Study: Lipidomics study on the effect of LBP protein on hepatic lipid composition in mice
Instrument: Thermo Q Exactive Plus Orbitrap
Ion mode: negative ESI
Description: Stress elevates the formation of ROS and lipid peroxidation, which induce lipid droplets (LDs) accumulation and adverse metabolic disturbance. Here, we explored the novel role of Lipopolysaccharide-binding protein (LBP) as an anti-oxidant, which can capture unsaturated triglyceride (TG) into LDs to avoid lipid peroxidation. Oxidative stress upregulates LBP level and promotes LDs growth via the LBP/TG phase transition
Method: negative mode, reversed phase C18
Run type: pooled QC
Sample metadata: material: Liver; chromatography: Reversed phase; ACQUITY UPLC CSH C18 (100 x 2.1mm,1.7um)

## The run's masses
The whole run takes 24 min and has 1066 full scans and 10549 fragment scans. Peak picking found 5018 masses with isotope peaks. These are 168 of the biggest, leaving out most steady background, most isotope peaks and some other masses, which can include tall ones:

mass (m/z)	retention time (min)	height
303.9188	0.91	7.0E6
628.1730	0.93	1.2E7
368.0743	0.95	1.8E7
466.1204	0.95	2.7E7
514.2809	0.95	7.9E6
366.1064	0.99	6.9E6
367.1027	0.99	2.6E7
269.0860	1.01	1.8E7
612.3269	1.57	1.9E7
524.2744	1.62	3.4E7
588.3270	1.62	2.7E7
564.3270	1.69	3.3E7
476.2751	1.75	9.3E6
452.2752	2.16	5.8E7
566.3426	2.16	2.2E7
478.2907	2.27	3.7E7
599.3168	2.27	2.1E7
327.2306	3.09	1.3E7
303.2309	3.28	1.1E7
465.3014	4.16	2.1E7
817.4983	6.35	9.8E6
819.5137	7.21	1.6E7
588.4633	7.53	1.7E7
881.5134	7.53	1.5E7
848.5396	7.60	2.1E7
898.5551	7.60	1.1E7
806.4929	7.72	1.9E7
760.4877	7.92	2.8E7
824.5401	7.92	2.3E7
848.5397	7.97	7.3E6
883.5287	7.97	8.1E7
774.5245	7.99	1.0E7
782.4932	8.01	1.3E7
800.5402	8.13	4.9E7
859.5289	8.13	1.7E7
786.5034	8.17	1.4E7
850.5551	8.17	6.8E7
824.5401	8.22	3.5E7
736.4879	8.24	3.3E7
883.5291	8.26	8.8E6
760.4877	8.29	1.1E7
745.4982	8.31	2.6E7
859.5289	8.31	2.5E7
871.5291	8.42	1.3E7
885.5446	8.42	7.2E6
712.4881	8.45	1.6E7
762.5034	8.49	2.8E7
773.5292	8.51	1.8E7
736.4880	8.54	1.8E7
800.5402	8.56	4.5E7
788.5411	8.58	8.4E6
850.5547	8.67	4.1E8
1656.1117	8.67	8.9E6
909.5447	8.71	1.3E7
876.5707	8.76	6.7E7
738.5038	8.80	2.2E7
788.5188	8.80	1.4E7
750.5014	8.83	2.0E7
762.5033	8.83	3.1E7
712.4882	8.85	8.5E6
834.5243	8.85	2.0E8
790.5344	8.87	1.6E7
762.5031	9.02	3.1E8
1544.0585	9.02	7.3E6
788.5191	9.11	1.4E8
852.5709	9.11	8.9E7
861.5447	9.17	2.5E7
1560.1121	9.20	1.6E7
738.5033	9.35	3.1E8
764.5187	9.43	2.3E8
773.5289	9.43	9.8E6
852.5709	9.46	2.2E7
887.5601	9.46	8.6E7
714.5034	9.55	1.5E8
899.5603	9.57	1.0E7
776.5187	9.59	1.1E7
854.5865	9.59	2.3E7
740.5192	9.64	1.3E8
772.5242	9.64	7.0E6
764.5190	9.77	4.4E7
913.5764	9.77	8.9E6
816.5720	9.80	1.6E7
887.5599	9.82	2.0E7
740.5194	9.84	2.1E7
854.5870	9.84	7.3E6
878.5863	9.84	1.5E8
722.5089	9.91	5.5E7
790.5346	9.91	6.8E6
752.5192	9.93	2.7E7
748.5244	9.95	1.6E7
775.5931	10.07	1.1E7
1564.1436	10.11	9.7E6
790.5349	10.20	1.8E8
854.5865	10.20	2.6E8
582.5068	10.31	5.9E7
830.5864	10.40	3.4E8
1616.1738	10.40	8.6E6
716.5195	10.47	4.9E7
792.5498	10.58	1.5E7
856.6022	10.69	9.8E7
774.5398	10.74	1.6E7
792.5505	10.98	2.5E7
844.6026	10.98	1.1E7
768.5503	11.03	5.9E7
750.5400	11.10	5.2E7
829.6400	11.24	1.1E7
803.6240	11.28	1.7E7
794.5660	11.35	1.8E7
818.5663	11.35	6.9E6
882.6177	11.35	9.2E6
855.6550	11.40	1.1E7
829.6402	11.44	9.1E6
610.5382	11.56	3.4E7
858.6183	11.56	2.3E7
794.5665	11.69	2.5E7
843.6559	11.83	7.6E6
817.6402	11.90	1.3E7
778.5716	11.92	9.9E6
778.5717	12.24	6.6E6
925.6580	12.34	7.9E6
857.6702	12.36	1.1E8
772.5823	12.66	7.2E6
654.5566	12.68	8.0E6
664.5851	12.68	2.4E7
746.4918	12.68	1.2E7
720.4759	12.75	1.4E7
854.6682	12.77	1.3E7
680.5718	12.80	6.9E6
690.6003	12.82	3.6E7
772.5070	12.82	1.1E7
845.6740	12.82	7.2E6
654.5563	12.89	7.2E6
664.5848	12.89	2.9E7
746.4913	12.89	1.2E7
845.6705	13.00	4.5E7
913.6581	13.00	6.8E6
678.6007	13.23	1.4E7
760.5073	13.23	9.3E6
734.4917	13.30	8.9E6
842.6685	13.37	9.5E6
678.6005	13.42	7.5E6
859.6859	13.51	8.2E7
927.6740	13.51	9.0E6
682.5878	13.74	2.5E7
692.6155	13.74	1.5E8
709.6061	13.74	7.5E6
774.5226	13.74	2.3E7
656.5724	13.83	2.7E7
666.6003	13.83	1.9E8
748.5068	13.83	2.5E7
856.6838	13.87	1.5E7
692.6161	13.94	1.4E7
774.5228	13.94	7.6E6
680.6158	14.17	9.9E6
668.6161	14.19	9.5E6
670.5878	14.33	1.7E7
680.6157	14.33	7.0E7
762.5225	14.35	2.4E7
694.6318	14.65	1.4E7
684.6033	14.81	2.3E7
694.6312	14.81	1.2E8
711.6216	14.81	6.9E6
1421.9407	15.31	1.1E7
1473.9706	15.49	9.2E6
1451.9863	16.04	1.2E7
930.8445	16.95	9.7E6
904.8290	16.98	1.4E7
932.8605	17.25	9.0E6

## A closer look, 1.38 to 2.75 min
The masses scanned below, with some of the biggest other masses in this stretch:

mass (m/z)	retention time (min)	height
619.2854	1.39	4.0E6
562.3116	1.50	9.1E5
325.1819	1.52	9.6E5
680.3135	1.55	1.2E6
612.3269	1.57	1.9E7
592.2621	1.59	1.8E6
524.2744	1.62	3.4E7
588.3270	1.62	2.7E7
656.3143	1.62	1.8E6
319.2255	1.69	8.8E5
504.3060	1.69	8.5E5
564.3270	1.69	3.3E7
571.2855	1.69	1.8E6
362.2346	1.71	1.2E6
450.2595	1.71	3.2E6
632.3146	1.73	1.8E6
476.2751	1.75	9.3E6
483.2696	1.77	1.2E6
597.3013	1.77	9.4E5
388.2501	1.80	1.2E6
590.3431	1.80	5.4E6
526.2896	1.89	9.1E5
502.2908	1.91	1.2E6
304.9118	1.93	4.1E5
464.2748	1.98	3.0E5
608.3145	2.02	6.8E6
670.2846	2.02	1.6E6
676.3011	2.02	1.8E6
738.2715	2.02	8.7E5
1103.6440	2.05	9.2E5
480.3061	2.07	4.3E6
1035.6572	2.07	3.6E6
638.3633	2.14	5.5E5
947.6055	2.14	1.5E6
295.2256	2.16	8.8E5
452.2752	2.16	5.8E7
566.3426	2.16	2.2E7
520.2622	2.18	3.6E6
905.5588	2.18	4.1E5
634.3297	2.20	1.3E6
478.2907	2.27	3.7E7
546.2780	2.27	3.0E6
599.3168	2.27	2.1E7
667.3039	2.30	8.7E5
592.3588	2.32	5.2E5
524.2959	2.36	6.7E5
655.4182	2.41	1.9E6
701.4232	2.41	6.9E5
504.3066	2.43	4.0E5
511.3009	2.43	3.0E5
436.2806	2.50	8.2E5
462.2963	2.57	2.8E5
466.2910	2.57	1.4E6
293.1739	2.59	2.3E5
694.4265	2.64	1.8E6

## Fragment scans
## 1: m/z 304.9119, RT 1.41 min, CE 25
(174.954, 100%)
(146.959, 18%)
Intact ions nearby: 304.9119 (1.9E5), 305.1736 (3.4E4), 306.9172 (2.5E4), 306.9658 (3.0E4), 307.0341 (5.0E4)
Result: Reads as inorganic or metal-containing ion. A better scan would help confirm this. Confidence 0.78.

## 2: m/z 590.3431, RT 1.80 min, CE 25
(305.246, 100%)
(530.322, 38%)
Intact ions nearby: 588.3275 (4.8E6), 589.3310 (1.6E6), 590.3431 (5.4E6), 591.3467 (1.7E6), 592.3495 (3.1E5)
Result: Fragment formulas: 530.322 C27H49NO7P-, 305.246 C20H33O2-. Lipid: LPC 20:3 (C28H52NO7P, [M+HCOO]-). The chain is known only by its carbons and double bonds.

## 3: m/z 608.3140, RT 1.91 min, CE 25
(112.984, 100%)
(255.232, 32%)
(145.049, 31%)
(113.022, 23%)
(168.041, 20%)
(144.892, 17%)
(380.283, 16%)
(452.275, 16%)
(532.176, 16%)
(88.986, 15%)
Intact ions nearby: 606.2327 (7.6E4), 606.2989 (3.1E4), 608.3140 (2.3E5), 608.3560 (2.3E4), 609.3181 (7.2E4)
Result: The ion is C26H52NNaO11P-. Another ion of the same compound would help confirm this. Confidence 0.94.

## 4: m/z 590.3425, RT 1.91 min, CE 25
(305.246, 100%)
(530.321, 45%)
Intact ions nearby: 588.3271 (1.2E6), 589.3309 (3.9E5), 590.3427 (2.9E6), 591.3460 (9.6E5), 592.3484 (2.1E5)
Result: Assigned ions: 530.321 C27H49NO7P-, 305.246 C20H33O2-. LPC 20:3, C28H52NO7P, [M+HCOO]-; lysophosphatidylcholine by its class-specific fragments.

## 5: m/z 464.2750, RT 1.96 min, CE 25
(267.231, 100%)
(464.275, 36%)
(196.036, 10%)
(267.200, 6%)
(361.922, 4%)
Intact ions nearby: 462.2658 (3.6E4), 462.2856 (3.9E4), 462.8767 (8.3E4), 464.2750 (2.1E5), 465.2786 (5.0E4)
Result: Peaks explained: 267.231 C17H31O2-, 196.036 C5H11NO5P-. Level 3: LPE 17:1 | C22H44NO7P | [M-H]-.

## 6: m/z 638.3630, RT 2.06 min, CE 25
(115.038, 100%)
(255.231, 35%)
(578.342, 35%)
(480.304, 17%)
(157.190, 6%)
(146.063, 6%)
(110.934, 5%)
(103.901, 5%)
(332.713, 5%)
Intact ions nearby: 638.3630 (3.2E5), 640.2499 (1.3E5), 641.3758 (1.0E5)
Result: The ion is C30H57NO11P-. Another ion of the same compound would help confirm this. Confidence 0.96.

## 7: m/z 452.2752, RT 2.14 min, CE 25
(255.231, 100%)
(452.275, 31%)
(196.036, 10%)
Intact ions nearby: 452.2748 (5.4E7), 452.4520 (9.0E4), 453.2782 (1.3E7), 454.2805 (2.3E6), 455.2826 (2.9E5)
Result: Fragments: 255.231 C16H31O2-, 196.036 C5H11NO5P-. [M-H]- of LPE 16:0, C21H44NO7P (rule-based lipid annotation).

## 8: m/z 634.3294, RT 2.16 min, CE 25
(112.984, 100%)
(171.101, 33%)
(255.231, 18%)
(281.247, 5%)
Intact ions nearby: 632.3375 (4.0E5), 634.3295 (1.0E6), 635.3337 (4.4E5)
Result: The ion is C28H54NNaO11P-. Another ion of the same compound would help confirm this. Confidence 0.91.

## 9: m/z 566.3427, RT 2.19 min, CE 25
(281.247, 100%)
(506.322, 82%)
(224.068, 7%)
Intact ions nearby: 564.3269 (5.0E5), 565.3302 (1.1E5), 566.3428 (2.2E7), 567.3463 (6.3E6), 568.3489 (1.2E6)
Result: Assigned ions: 506.322 C25H49NO7P-, 281.247 C18H33O2-, 224.068 C7H15NO5P-. Likely formula C26H52NO7P ([M+HCOO]-, ion C27H53NO9P-). Confidence 0.99.

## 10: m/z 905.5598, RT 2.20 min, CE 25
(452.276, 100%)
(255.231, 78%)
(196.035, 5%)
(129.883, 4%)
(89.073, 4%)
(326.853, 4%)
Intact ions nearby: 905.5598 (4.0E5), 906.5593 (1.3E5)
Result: Comes out with scan 7, and together they fit one molecule, C21H44NO7P, as [M-H]- there and [2M-H]- here. The ion is then C42H87N2O14P2-.

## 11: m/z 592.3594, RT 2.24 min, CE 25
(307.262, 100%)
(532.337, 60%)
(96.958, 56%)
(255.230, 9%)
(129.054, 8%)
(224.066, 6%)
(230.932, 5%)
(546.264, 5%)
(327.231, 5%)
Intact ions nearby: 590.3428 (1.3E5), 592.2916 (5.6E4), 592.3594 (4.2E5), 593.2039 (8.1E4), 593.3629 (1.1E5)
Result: Assigned ions: 532.337 C27H51NO7P-, 307.262 C20H35O2-. LPC 20:2, C28H54NO7P, [M+HCOO]-; lysophosphatidylcholine by its class-specific fragments.

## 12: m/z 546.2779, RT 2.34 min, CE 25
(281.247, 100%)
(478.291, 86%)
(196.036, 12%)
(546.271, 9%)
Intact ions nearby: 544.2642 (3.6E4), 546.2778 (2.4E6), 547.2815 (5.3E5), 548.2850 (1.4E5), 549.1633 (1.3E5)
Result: The ion is C24H46NNaO9P-. Confidence 0.98. Class: Glycerophospholipids. Another ion of the same compound would help confirm this.

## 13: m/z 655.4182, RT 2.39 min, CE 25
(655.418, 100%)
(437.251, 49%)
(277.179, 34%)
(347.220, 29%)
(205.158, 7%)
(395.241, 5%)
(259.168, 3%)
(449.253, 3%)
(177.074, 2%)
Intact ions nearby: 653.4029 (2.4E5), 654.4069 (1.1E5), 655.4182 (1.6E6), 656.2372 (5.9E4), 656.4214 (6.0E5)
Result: Assigned product ions: 437.251 C24H37O7-, 277.179 C17H25O3-. Tentatively CC(C)(C)c1cc(CCC(=O)OCC(CO)(CO)COC(=O)CCc2cc(C(C)(C)C)c(O)c(C(C)(C)C)c2)cc(C(C)(C)C)c1O or a related isomer (C39H60O8, [M-H]-). Confidence 0.53.
Possible structures for C39H60O8 [M-H]- (probability): CC(C)(C)c1cc(CCC(=O)OCC(CO)(CO)COC(=O)CCc2cc(C(C)(C)C)c(O)c(C(C)(C)C)c2)cc(C(C)(C)C)c1O (38%); something else (62%)

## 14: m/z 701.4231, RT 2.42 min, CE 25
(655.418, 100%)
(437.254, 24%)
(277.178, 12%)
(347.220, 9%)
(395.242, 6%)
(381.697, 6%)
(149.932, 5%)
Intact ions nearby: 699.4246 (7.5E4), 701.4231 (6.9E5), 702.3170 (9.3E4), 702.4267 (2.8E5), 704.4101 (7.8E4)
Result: Appears at about the same time as scan 13, and together they fit one molecule, C39H60O8, as [M-H]- there and [M+HCOO]- here. The ion is then C40H61O10-.

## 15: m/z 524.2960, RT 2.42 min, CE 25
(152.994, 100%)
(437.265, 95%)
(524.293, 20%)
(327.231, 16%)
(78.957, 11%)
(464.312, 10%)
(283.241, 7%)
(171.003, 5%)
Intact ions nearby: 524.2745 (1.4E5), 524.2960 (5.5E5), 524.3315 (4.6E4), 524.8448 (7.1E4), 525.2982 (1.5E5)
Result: Assigned ions: 437.265 C21H42O7P-, 327.231 C22H31O2-, 283.241 C21H31-, 152.994 C3H6O5P-. The ion is C24H47NO9P-. Confidence 1.00. Class: Glycerophospholipids.

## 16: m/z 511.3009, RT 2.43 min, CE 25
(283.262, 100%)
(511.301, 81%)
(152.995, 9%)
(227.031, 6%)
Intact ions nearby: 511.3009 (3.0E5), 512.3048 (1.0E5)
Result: Fragment formulas: 283.262 C18H35O2-, 227.031 C6H12O7P-, 152.995 C3H6O5P-. lysophosphatidylglycerol; LPG 18:0; C24H49O9P; [M-H]-.

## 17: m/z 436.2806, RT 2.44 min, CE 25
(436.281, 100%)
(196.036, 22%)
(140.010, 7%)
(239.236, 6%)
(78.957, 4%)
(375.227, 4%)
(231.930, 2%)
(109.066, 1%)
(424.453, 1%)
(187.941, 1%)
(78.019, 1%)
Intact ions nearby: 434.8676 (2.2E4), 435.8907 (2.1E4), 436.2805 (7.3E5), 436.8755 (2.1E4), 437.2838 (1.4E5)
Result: Assigned product ions: 239.236 C16H31O-, 196.036 C5H11NO5P-. The ion is C21H43NO6P-. Confidence 1.00. Class: Glycerophospholipids.

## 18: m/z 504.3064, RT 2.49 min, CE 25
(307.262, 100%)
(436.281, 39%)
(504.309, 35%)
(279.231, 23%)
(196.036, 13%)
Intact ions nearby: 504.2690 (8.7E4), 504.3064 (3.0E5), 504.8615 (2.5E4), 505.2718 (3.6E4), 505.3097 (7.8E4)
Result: Assigned ions: 436.281 C21H43NO6P-, 307.262 C20H35O2-. Fragments are those of a lysophosphatidylethanolamine. Mass fits LPE 20:2, C25H48NO7P, as [M-H]-.

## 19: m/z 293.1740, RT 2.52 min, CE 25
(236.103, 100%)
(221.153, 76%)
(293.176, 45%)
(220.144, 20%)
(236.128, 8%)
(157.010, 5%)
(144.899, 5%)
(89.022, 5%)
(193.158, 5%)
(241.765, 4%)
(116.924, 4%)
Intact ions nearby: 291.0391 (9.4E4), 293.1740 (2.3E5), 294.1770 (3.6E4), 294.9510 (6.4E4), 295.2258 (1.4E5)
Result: Fragment formulas: 221.153 C14H21O2-, 193.158 C13H21O-. Likely formula C17H26O4 ([M-H]-, ion C17H25O4-). Confidence 0.97.
Possible structures for C17H26O4 [M-H]- (probability): CC(C)(C)C1=CC(O)(CCC(=O)O)C=C(C(C)(C)C)C1=O (36%); CCOC(=O)C1=CC(O)(C(C)(C)C)C(=O)C(C(C)(C)C)=C1 (4%); (3,5-ditert-butyl-4-hydroxyphenyl) 3-hydroxypropanoate, CC(C)(C)c1cc(OC(=O)CCO)cc(C(C)(C)C)c1O (4%); something else (56%)

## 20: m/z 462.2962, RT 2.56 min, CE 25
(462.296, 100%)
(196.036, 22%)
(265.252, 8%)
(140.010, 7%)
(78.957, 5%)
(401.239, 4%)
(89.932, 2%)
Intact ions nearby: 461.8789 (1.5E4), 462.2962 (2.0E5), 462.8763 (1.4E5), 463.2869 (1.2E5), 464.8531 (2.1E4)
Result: Peaks explained: 265.252 C18H33O-, 196.036 C5H11NO5P-, 140.010 C2H7NO4P-, 78.957 O3P-. The ion is C23H45NO6P-. Confidence 0.99.

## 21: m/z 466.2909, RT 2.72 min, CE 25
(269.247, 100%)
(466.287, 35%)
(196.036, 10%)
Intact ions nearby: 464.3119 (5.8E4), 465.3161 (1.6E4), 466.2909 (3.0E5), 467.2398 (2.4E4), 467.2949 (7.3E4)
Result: LPE 17:0, C22H46NO7P, [M-H]-; lysophosphatidylethanolamine by its class-specific fragments.

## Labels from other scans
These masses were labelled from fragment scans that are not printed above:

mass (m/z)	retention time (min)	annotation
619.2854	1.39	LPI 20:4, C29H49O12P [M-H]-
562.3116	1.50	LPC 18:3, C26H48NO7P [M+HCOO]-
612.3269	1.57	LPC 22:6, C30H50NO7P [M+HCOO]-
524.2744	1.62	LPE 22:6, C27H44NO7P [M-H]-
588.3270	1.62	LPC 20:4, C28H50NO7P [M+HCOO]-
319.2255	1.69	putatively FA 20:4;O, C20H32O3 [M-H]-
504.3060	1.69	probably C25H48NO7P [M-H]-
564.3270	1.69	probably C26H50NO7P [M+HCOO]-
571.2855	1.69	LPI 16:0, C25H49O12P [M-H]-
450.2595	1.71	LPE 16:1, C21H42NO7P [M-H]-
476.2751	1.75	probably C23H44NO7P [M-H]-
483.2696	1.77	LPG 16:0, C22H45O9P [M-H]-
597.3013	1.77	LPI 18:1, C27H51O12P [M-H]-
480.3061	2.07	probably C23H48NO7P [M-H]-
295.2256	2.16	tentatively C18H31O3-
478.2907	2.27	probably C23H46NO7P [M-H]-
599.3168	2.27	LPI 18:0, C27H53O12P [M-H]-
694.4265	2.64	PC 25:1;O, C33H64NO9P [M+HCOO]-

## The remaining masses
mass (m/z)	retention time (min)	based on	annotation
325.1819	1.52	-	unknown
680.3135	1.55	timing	probably [M+HCOO+HCOONa]- of the molecule that gives 612.3269 (LPC 22:6)
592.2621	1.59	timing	probably [M-H+HCOONa]- of the molecule that gives 524.2744 (LPE 22:6)
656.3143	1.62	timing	probably [M+HCOO+HCOONa]- of the molecule that gives 588.3270 (LPC 20:4)
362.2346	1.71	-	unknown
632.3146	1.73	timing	probably [M+HCOO+HCOONa]- of the molecule that gives 564.3270 (C26H50NO7P)
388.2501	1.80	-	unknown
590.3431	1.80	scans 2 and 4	LPC 20:3, C28H52NO7P [M+HCOO]-
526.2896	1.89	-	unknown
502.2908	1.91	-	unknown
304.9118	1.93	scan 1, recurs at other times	probably an inorganic or metal-containing ion (perhaps background, or a peak's tail)
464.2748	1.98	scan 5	LPE 17:1, C22H44NO7P [M-H]-
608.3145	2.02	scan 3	probably C26H52NNaO11P-
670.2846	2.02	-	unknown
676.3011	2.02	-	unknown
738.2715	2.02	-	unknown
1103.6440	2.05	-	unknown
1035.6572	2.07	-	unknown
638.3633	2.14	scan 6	probably C30H57NO11P-
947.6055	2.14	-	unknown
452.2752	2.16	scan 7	LPE 16:0, C21H44NO7P [M-H]-
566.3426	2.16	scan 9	probably C26H52NO7P [M+HCOO]-
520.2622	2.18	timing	probably [M-H+HCOONa]- of the molecule that gives 452.2752 (LPE 16:0)
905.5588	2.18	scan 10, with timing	probably [2M-H]- of the molecule that gives 452.2752 (LPE 16:0)
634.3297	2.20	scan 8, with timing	probably [M+HCOO+HCOONa]- of the molecule that gives 566.3426 (C26H52NO7P)
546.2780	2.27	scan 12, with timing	probably [M-H+HCOONa]- of the molecule that gives 478.2907 (C23H46NO7P)
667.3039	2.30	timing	probably [M-H+HCOONa]- of the molecule that gives 599.3168 (LPI 18:0)
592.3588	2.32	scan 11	LPC 20:2, C28H54NO7P [M+HCOO]-
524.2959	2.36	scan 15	C24H47NO9P-
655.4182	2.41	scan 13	tentatively CC(C)(C)c1cc(CCC(=O)OCC(CO)(CO)COC(=O)CCc2cc(C(C)(C)C)c(O)c(C(C)(C)C)c2)cc(C(C)(C)C)c1O or an isomer, C39H60O8 [M-H]-, usually a lab contaminant
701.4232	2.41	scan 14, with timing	probably [M+HCOO]- of the molecule that gives 655.4182 (C39H60O8), usually a lab contaminant
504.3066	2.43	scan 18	LPE 20:2, C25H48NO7P [M-H]-
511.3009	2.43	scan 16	LPG 18:0, C24H49O9P [M-H]-
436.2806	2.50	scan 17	C21H43NO6P-
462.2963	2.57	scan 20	C23H45NO6P-
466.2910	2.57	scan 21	LPE 17:0, C22H46NO7P [M-H]-
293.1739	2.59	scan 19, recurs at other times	probably C17H26O4 [M-H]- (perhaps background, or a peak's tail)

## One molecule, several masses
- At 1.57 min, 2 masses probably come from one molecule, LPC 22:6 (C30H50NO7P): 612.3269 [M+HCOO]- and 680.3135 [M+HCOO+HCOONa]-.
- At 1.62 min, 2 masses probably come from one molecule, LPE 22:6 (C27H44NO7P): 524.2744 [M-H]- and 592.2621 [M-H+HCOONa]-.
- At 1.62 min, 2 masses probably come from one molecule, LPC 20:4 (C28H50NO7P): 588.3270 [M+HCOO]- and 656.3143 [M+HCOO+HCOONa]-.
- At 1.69 min, 2 masses probably come from one molecule, C26H50NO7P: 564.3270 [M+HCOO]- and 632.3146 [M+HCOO+HCOONa]-.
- At 2.16 min, 3 masses probably come from one molecule, LPE 16:0 (C21H44NO7P): 452.2752 [M-H]-, 520.2622 [M-H+HCOONa]- and 905.5588 [2M-H]-.
- At 2.16 min, 2 masses probably come from one molecule, C26H52NO7P: 566.3426 [M+HCOO]- and 634.3297 [M+HCOO+HCOONa]-.
- At 2.27 min, 2 masses probably come from one molecule, LPI 18:0 (C27H53O12P): 599.3168 [M-H]- and 667.3039 [M-H+HCOONa]-.
- At 2.27 min, 2 masses probably come from one molecule, C23H46NO7P: 478.2907 [M-H]- and 546.2780 [M-H+HCOONa]-.
- At 2.41 min, 2 masses probably come from one molecule, tentatively CC(C)(C)c1cc(CCC(=O)OCC(CO)(CO)COC(=O)CCc2cc(C(C)(C)C)c(O)c(C(C)(C)C)c2)cc(C(C)(C)C)c1O or an isomer (C39H60O8), usually a lab contaminant: 655.4182 [M-H]- and 701.4232 [M+HCOO]-.